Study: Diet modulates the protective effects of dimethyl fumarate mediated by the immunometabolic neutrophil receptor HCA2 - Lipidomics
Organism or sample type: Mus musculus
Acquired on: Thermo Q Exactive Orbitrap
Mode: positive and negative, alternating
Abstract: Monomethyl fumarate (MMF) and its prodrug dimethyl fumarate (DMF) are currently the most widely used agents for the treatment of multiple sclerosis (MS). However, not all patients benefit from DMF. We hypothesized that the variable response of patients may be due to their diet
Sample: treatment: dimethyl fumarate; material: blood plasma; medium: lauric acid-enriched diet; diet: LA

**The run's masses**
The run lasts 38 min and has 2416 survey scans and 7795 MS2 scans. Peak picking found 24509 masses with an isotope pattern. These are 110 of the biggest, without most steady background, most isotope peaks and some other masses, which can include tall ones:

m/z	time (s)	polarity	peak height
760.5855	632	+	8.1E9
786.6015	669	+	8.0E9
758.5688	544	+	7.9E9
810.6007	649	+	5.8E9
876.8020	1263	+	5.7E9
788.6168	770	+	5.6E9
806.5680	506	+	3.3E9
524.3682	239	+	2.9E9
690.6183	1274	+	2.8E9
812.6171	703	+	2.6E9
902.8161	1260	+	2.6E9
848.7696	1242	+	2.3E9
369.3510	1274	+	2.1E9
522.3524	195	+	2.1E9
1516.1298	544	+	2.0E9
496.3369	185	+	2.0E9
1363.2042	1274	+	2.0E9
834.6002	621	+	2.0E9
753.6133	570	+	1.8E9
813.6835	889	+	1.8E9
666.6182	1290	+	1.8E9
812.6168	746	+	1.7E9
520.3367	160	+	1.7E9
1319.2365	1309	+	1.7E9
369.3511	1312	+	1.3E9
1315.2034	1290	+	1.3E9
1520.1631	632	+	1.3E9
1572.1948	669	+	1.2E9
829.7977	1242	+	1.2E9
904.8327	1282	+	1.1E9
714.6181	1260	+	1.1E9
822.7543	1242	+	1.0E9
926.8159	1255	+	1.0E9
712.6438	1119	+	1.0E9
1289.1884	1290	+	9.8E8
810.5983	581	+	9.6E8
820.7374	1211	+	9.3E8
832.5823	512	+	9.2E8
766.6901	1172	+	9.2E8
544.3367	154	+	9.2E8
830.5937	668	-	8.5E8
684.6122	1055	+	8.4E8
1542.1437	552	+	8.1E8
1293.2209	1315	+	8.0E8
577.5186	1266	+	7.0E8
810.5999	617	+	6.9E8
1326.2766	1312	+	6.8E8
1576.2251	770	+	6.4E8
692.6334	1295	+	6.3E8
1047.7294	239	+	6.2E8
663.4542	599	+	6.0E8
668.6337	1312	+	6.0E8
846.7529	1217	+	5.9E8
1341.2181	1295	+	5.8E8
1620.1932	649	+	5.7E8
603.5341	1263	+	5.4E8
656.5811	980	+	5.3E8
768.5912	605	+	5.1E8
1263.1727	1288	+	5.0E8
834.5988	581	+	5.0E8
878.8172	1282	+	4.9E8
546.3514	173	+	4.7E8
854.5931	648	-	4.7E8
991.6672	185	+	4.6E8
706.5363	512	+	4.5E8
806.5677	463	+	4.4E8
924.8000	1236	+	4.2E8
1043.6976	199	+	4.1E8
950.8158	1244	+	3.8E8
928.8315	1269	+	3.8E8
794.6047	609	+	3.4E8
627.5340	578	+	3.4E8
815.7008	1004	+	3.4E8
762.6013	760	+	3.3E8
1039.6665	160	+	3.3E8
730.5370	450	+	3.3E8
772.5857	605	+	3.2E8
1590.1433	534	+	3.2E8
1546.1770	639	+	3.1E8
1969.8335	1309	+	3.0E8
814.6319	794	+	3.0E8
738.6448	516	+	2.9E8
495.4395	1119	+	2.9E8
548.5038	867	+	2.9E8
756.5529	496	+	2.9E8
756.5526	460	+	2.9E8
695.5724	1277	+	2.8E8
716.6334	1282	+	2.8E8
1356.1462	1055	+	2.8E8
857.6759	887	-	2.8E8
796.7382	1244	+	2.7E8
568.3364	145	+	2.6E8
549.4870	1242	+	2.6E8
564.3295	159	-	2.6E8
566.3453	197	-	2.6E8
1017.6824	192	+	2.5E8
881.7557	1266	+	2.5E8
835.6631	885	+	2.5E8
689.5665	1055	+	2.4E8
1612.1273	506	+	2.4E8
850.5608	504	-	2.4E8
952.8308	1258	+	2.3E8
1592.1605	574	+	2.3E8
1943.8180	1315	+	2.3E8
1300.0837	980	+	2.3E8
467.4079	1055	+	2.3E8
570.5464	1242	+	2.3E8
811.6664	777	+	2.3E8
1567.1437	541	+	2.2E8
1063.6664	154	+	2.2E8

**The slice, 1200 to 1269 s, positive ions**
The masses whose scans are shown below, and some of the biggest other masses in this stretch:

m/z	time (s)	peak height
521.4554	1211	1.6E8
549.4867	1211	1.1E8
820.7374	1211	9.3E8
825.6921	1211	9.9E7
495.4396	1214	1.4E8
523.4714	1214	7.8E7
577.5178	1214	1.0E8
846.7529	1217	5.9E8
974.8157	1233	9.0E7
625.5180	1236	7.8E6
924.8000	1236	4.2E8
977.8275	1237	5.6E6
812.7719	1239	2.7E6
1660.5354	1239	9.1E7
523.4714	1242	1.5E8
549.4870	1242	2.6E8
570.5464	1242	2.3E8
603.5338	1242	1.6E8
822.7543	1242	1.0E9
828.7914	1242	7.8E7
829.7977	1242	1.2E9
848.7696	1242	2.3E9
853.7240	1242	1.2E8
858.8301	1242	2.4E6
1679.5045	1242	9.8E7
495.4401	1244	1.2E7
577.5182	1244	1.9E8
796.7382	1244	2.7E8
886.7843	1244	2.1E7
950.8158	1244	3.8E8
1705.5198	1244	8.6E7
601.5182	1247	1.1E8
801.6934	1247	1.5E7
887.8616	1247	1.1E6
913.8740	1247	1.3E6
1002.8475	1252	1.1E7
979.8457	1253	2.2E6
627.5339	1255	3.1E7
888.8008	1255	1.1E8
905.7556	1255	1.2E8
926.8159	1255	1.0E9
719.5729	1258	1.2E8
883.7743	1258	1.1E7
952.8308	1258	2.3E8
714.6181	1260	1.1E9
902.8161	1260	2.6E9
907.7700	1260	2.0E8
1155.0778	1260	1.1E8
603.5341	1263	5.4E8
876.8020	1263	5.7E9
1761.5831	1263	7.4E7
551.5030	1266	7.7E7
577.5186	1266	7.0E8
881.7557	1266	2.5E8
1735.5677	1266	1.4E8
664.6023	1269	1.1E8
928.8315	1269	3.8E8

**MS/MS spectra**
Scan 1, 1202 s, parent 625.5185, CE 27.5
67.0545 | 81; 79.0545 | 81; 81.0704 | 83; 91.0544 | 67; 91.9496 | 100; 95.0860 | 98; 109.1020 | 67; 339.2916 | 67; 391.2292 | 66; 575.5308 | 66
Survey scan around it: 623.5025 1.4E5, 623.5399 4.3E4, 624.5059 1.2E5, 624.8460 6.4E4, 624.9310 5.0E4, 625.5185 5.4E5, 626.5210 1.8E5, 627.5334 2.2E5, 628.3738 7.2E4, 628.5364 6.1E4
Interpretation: Composition C41H69O4+; not identified further. Likely class: Glycerolipids. A better scan would help confirm this.
Fragment ions: 67.0545 = C5H7+ | 79.0545 = C6H7+ | 81.0704 = C6H9+ | 91.0544 = C7H7+ | 95.0860 = C7H11+ | 109.1020 = C8H13+ | 339.2916 = C21H39O3+

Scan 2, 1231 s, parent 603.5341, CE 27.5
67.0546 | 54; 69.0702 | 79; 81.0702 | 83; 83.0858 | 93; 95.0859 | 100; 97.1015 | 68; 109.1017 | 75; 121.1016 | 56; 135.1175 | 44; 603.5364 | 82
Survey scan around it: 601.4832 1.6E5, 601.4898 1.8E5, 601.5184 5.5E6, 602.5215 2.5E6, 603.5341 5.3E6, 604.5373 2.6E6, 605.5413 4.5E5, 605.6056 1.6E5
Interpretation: Likely formula C39H72O5 ([M+H-H2O]+, ion C39H71O4+). Likely class: Glycerolipids.
Fragment ions: 67.0546 = C5H7+ | 69.0702 = C5H9+ | 81.0702 = C6H9+ | 83.0858 = C6H11+ | 95.0859 = C7H11+ | 97.1015 = C7H13+ | 109.1017 = C8H13+ | 121.1016 = C9H13+ | 135.1175 = C10H15+ | 603.5364 = C39H71O4+ precursor

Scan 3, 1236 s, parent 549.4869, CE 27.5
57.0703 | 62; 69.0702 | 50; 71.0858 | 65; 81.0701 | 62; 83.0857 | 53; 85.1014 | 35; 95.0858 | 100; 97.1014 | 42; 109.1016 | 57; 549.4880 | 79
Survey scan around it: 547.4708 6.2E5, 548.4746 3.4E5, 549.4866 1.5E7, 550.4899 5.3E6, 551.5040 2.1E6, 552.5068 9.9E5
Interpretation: Likely formula C35H66O5 ([M+H-H2O]+, ion C35H65O4+). Likely class: Glycerolipids.
Fragment ions: 57.0703 = C4H9+ | 69.0702 = C5H9+ | 71.0858 = C5H11+ | 81.0701 = C6H9+ | 83.0857 = C6H11+ | 85.1014 = C6H13+ | 95.0858 = C7H11+ | 97.1014 = C7H13+ | 109.1016 = C8H13+ | 549.4880 = C35H65O4+ precursor

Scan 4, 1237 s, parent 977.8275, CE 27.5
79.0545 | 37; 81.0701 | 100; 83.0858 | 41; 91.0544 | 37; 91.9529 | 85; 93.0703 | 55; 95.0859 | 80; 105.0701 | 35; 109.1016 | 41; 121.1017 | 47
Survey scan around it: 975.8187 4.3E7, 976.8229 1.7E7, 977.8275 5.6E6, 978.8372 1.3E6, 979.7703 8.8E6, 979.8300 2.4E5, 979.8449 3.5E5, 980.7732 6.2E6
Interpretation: Composition C62H109N2O6+; not identified further. Another ion of the same compound would help confirm this.
Fragment ions: 79.0545 = C6H7+ | 81.0701 = C6H9+ | 83.0858 = C6H11+ | 91.0544 = C7H7+ | 93.0703 = C7H9+ | 95.0859 = C7H11+ | 105.0701 = C8H9+ | 109.1016 = C8H13+ | 121.1017 = C9H13+

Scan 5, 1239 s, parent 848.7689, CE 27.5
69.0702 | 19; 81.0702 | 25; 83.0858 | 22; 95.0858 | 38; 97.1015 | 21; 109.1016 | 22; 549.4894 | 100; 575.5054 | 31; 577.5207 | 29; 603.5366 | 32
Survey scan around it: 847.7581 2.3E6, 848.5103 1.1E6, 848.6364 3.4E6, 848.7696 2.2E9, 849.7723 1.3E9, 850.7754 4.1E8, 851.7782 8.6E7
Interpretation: Lipid: TG 50:2 (C53H98O6, [M+NH4]+).
Fragment ions: 69.0702 = C5H9+ | 81.0702 = C6H9+ | 83.0858 = C6H11+ | 95.0858 = C7H11+ | 97.1015 = C7H13+ | 109.1016 = C8H13+ | 549.4894 = C35H65O4+ | 575.5054 = C37H67O4+ | 577.5207 = C37H69O4+ | 603.5366 = C39H71O4+

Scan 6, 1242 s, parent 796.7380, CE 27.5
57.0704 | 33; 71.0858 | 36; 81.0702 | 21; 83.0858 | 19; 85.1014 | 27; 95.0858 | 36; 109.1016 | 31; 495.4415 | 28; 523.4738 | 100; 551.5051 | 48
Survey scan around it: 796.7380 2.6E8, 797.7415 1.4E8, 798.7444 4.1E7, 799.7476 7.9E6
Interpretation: Lipid: TG 46:0 (C49H94O6, [M+NH4]+). Sum composition; the individual chains are not resolved.
Fragment ions: 57.0704 = C4H9+ | 71.0858 = C5H11+ | 81.0702 = C6H9+ | 83.0858 = C6H11+ | 85.1014 = C6H13+ | 95.0858 = C7H11+ | 109.1016 = C8H13+ | 495.4415 = C31H59O4+ | 523.4738 = C33H63O4+ | 551.5051 = C35H67O4+

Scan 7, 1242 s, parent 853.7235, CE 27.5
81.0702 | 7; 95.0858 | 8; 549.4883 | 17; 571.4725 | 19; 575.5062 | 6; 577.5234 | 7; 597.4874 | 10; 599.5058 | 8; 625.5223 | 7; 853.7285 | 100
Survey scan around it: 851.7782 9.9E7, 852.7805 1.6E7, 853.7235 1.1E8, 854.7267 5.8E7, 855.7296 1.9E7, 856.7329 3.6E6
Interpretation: Comes out with scan 5, and the two masses fit one molecule, C53H98O6, as [M+NH4]+ there and [M+Na]+ here. The ion is then C53H98NaO6+.
Fragment ions: 81.0702 = C6H9+ | 95.0858 = C7H11+ | 597.4874 = C37H66NaO4+ | 625.5223 = C39H70NaO4+ | 853.7285 = C53H98NaO6+ precursor

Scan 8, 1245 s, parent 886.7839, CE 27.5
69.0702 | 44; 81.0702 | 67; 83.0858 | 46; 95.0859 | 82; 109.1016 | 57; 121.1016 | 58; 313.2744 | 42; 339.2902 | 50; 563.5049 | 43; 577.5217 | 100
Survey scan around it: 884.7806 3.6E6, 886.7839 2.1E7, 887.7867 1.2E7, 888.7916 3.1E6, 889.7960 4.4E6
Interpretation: Composition C56H104NO6+; not identified further. Likely class: Glycerolipids.
Fragment ions: 69.0702 = C5H9+ | 81.0702 = C6H9+ | 83.0858 = C6H11+ | 95.0859 = C7H11+ | 109.1016 = C8H13+ | 121.1016 = C9H13+ | 313.2744 = C19H37O3+ | 339.2902 = C21H39O3+ | 563.5049 = C36H67O4+ | 577.5217 = C37H69O4+

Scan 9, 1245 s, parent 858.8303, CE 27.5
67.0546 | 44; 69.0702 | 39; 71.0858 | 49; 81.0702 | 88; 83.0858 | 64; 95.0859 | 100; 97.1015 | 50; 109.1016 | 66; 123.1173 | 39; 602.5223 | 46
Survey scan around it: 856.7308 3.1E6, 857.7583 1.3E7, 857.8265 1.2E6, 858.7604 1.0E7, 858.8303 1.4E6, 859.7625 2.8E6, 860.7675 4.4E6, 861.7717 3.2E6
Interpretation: Low-mass fragments fit 123.1173 C9H15+, 109.1016 C8H13+, 97.1015 C7H13+, 95.0859 C7H11+, 83.0858 C6H11+, 81.0702 C6H9+, 71.0858 C5H11+, 69.0702 C5H9+, 67.0546 C5H7+. The spectrum may be mixed.

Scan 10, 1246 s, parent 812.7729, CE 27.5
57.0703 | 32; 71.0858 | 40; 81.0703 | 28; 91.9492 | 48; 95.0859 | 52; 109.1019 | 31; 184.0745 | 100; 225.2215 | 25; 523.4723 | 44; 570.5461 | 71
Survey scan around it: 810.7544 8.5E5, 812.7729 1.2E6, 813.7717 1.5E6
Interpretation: Low-mass fragments fit 109.1019 C8H13+, 95.0859 C7H11+, 81.0703 C6H9+, 71.0858 C5H11+, 57.0703 C4H9+.

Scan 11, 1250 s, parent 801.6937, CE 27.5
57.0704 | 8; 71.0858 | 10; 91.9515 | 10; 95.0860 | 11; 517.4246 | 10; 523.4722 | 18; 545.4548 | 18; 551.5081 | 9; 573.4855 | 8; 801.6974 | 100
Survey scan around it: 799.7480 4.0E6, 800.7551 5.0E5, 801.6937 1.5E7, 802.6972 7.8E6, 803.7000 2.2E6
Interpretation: Elutes with scan 6, and the two masses fit one molecule, C49H94O6, as [M+NH4]+ there and [M+Na]+ here. That would make the ion C49H94NaO6+.
Fragment ions: 57.0704 = C4H9+ | 71.0858 = C5H11+ | 95.0860 = C7H11+ | 517.4246 = C31H58NaO4+ | 545.4548 = C33H62NaO4+ | 551.5081 = C35H67O4+ | 573.4855 = C35H66NaO4+ | 801.6974 = C49H94NaO6+ precursor

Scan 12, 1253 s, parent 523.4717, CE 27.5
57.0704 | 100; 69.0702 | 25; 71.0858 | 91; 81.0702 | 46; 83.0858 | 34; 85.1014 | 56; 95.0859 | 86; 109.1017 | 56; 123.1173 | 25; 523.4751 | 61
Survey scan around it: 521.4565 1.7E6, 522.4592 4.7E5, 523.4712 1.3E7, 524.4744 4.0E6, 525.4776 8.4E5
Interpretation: Likely formula C33H64O5 ([M+H-H2O]+, ion C33H63O4+). Likely class: Glycerolipids.
Fragment ions: 57.0704 = C4H9+ | 69.0702 = C5H9+ | 71.0858 = C5H11+ | 81.0702 = C6H9+ | 83.0858 = C6H11+ | 85.1014 = C6H13+ | 95.0859 = C7H11+ | 109.1017 = C8H13+ | 123.1173 = C9H15+ | 523.4751 = C33H63O4+ precursor

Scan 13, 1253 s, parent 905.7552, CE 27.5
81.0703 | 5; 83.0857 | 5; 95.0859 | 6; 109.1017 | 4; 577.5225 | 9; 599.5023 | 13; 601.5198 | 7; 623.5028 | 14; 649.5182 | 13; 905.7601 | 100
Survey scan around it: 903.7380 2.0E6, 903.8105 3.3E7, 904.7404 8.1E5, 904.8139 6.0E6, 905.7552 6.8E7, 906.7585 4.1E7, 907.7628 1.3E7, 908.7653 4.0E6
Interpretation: Likely formula C57H102O6 ([M+Na]+, ion C57H102NaO6+). Likely class: Glycerolipids.
Fragment ions: 81.0703 = C6H9+ | 83.0857 = C6H11+ | 95.0859 = C7H11+ | 109.1017 = C8H13+ | 649.5182 = C41H70NaO4+ | 905.7601 = C57H102NaO6+ precursor

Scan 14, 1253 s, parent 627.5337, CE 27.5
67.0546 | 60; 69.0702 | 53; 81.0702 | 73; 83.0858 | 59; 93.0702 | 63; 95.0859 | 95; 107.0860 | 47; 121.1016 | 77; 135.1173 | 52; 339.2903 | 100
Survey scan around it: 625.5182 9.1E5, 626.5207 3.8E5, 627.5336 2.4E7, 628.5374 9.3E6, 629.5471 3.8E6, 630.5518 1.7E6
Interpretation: Likely formula C41H72O5 ([M+H-H2O]+, ion C41H71O4+). Likely class: Glycerolipids.
Fragment ions: 67.0546 = C5H7+ | 69.0702 = C5H9+ | 81.0702 = C6H9+ | 83.0858 = C6H11+ | 93.0702 = C7H9+ | 95.0859 = C7H11+ | 107.0860 = C8H11+ | 121.1016 = C9H13+ | 135.1173 = C10H15+ | 339.2903 = C21H39O3+

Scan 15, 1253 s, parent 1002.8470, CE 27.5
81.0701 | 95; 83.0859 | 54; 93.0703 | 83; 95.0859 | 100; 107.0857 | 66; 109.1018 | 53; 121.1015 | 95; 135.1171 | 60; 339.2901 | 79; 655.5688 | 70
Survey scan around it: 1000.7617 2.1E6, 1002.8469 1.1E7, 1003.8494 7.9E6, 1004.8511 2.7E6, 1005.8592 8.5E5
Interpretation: [M+NH4]+ of TG 62:9, C65H108O6 (rule-based lipid annotation).
Fragment ions: 81.0701 = C6H9+ | 83.0859 = C6H11+ | 93.0703 = C7H9+ | 95.0859 = C7H11+ | 107.0857 = C8H11+ | 109.1018 = C8H13+ | 121.1015 = C9H13+ | 135.1171 = C10H15+ | 339.2901 = C21H39O3+ | 655.5688 = C43H75O4+

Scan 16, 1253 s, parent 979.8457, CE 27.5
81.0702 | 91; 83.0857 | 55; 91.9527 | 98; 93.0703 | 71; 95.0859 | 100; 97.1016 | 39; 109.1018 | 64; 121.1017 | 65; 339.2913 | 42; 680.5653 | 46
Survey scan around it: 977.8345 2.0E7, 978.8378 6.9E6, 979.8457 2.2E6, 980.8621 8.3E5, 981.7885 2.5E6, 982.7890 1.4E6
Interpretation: Composition C62H111N2O6+; not identified further. Another ion of the same compound would help confirm this.
Fragment ions: 81.0702 = C6H9+ | 83.0857 = C6H11+ | 93.0703 = C7H9+ | 95.0859 = C7H11+ | 97.1016 = C7H13+ | 109.1018 = C8H13+ | 121.1017 = C9H13+ | 339.2913 = C21H39O3+ | 680.5653 = C44H74NO4+

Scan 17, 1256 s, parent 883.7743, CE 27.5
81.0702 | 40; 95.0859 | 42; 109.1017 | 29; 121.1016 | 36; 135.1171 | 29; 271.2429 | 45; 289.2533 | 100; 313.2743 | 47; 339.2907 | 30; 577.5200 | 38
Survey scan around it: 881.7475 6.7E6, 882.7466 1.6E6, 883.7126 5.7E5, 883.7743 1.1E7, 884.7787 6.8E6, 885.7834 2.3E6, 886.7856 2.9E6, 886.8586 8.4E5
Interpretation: Elutes with scan 13, and together they fit one molecule, C57H102O6, as [M+Na]+ there and [M+H]+ here. That would make the ion C57H103O6+.
Fragment ions: 81.0702 = C6H9+ | 95.0859 = C7H11+ | 109.1017 = C8H13+ | 121.1016 = C9H13+ | 135.1171 = C10H15+ | 271.2429 = C20H31+ | 289.2533 = C20H33O+ | 313.2743 = C19H37O3+ | 339.2907 = C21H39O3+ | 577.5200 = C37H69O4+

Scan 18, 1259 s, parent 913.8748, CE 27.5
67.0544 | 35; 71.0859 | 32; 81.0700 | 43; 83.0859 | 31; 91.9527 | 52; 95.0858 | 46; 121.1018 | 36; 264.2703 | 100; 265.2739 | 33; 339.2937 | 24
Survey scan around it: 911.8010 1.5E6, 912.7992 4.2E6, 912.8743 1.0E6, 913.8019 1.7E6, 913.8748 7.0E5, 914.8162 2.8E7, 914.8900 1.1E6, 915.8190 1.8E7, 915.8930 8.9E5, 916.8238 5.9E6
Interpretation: Low-mass fragments fit 121.1018 C9H13+, 95.0858 C7H11+, 83.0859 C6H11+, 81.0700 C6H9+, 71.0859 C5H11+, 67.0544 C5H7+. The spectrum may be mixed.

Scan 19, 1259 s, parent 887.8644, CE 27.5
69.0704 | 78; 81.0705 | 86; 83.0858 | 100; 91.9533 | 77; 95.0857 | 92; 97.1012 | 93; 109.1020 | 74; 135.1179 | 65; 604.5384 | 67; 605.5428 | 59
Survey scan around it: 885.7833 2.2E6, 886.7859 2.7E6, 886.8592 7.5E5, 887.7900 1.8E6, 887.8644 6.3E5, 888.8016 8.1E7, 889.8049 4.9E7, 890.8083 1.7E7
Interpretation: Low-mass fragments fit 135.1179 C10H15+, 109.1020 C8H13+, 97.1012 C7H13+, 95.0857 C7H11+, 83.0858 C6H11+, 81.0705 C6H9+, 69.0704 C5H9+. The spectrum may be mixed.

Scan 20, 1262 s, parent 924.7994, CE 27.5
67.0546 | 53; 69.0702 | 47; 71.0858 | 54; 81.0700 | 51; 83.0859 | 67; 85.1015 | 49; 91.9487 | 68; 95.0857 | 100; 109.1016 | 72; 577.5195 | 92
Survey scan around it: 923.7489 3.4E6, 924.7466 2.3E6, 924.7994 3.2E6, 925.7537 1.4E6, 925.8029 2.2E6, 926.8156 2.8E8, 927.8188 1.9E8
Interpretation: Composition C57H107NNaO6+; not identified further. Another ion of the same compound would help confirm this.
Fragment ions: 67.0546 = C5H7+ | 69.0702 = C5H9+ | 71.0858 = C5H11+ | 81.0700 = C6H9+ | 83.0859 = C6H11+ | 85.1015 = C6H13+ | 95.0857 = C7H11+ | 109.1016 = C8H13+

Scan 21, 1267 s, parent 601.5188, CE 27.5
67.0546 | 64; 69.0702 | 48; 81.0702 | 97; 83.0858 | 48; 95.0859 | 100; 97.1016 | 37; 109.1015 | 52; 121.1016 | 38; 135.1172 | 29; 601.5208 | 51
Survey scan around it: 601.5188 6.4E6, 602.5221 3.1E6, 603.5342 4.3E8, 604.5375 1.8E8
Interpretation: Likely formula C39H70O5 ([M+H-H2O]+, ion C39H69O4+). Likely class: Glycerolipids.
Fragment ions: 67.0546 = C5H7+ | 69.0702 = C5H9+ | 81.0702 = C6H9+ | 83.0858 = C6H11+ | 95.0859 = C7H11+ | 97.1016 = C7H13+ | 109.1015 = C8H13+ | 121.1016 = C9H13+ | 135.1172 = C10H15+ | 601.5208 = C39H69O4+ precursor

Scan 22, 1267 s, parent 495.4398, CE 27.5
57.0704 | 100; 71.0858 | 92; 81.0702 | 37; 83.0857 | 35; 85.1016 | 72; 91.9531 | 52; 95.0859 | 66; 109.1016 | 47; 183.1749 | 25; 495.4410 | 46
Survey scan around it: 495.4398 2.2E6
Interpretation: This mass peaks at the same time as that of scan 6, which has this ion among its fragments, so it may be a piece broken off in the ion source. From this scan alone: Ion formula probably C31H59O4+.
Fragment ions: 57.0704 = C4H9+ | 71.0858 = C5H11+ | 81.0702 = C6H9+ | 83.0857 = C6H11+ | 85.1016 = C6H13+ | 95.0859 = C7H11+ | 109.1016 = C8H13+ | 183.1749 = C12H23O+ | 495.4410 = C31H59O4+ precursor

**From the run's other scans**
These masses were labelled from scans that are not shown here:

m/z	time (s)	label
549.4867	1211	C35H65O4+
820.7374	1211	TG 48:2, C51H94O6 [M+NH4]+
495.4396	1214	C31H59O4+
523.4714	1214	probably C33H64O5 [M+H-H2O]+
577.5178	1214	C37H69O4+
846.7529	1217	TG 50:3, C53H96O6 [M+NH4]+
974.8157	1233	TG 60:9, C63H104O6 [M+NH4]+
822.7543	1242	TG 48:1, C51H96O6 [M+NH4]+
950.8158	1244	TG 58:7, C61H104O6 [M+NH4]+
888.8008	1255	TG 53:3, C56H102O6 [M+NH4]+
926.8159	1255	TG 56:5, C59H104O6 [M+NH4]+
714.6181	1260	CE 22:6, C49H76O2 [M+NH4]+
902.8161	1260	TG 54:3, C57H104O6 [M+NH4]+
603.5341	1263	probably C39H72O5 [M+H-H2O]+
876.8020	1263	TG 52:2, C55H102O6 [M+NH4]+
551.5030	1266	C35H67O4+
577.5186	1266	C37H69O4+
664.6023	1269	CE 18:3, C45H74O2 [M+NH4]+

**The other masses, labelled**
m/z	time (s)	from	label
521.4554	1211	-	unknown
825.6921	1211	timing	probably [M+Na]+ of the molecule that gives 820.7374 (TG 48:2)
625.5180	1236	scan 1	probably C41H69O4+
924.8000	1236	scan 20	probably C57H107NNaO6+
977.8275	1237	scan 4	probably C62H109N2O6+
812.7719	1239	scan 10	unknown
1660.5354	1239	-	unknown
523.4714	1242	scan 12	probably C33H64O5 [M+H-H2O]+
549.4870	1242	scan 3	probably C35H66O5 [M+H-H2O]+
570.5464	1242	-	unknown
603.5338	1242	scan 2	probably C39H72O5 [M+H-H2O]+
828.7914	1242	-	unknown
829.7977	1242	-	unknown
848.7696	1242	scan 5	TG 50:2, C53H98O6 [M+NH4]+
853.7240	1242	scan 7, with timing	probably [M+Na]+ of the molecule that gives 848.7696 (TG 50:2)
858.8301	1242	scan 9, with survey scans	probably an isotope peak of 857.8272
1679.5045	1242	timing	probably [2M+NH4]+ of the molecule that gives 848.7696 (TG 50:2)
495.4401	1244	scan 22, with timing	C31H59O4+, probably an in-source fragment of the molecule that gives 796.7382 (TG 46:0)
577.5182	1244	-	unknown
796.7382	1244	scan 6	TG 46:0, C49H94O6 [M+NH4]+
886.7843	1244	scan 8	C56H104NO6+
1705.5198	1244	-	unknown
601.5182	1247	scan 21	probably C39H70O5 [M+H-H2O]+
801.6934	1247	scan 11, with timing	probably [M+Na]+ of the molecule that gives 796.7382 (TG 46:0)
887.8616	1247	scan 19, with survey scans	probably an isotope peak of 886.8577
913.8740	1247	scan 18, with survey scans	probably an isotope peak of 912.8729
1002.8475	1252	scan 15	TG 62:9, C65H108O6 [M+NH4]+
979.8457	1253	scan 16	probably C62H111N2O6+
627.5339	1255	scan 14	probably C41H72O5 [M+H-H2O]+
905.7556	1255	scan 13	probably C57H102O6 [M+Na]+
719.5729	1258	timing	probably [M+Na]+ of the molecule that gives 714.6181 (CE 22:6)
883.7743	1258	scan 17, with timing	probably [M+H]+ of the molecule that gives 905.7556 (C57H102O6)
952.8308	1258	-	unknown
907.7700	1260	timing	probably [M+Na]+ of the molecule that gives 902.8161 (TG 54:3)
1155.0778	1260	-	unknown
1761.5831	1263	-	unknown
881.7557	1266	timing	probably [M+Na]+ of the molecule that gives 876.8020 (TG 52:2)
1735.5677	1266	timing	probably [2M+NH4]+ of the molecule that gives 876.8020 (TG 52:2)
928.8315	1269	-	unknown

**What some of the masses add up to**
- At 1211 s, 2 masses probably come from one molecule, TG 48:2 (C51H94O6): 820.7374 [M+NH4]+ and 825.6921 [M+Na]+.
- At 1242 s, 3 masses probably come from one molecule, TG 50:2 (C53H98O6): 848.7696 [M+NH4]+, 853.7240 [M+Na]+ and 1679.5045 [2M+NH4]+.
- At 1244 s, 3 masses probably come from one molecule, TG 46:0 (C49H94O6): 796.7382 [M+NH4]+, 801.6934 [M+Na]+ and 495.4401 fragment.
- At 1255 s, 2 masses probably come from one molecule, C57H102O6: 905.7556 [M+Na]+ and 883.7743 [M+H]+.
- At 1260 s, 2 masses probably come from one molecule, TG 54:3 (C57H104O6): 902.8161 [M+NH4]+ and 907.7700 [M+Na]+.
- At 1260 s, 2 masses probably come from one molecule, CE 22:6 (C49H76O2): 714.6181 [M+NH4]+ and 719.5729 [M+Na]+.
- At 1263 s, 3 masses probably come from one molecule, TG 52:2 (C55H102O6): 876.8020 [M+NH4]+, 881.7557 [M+Na]+ and 1735.5677 [2M+NH4]+.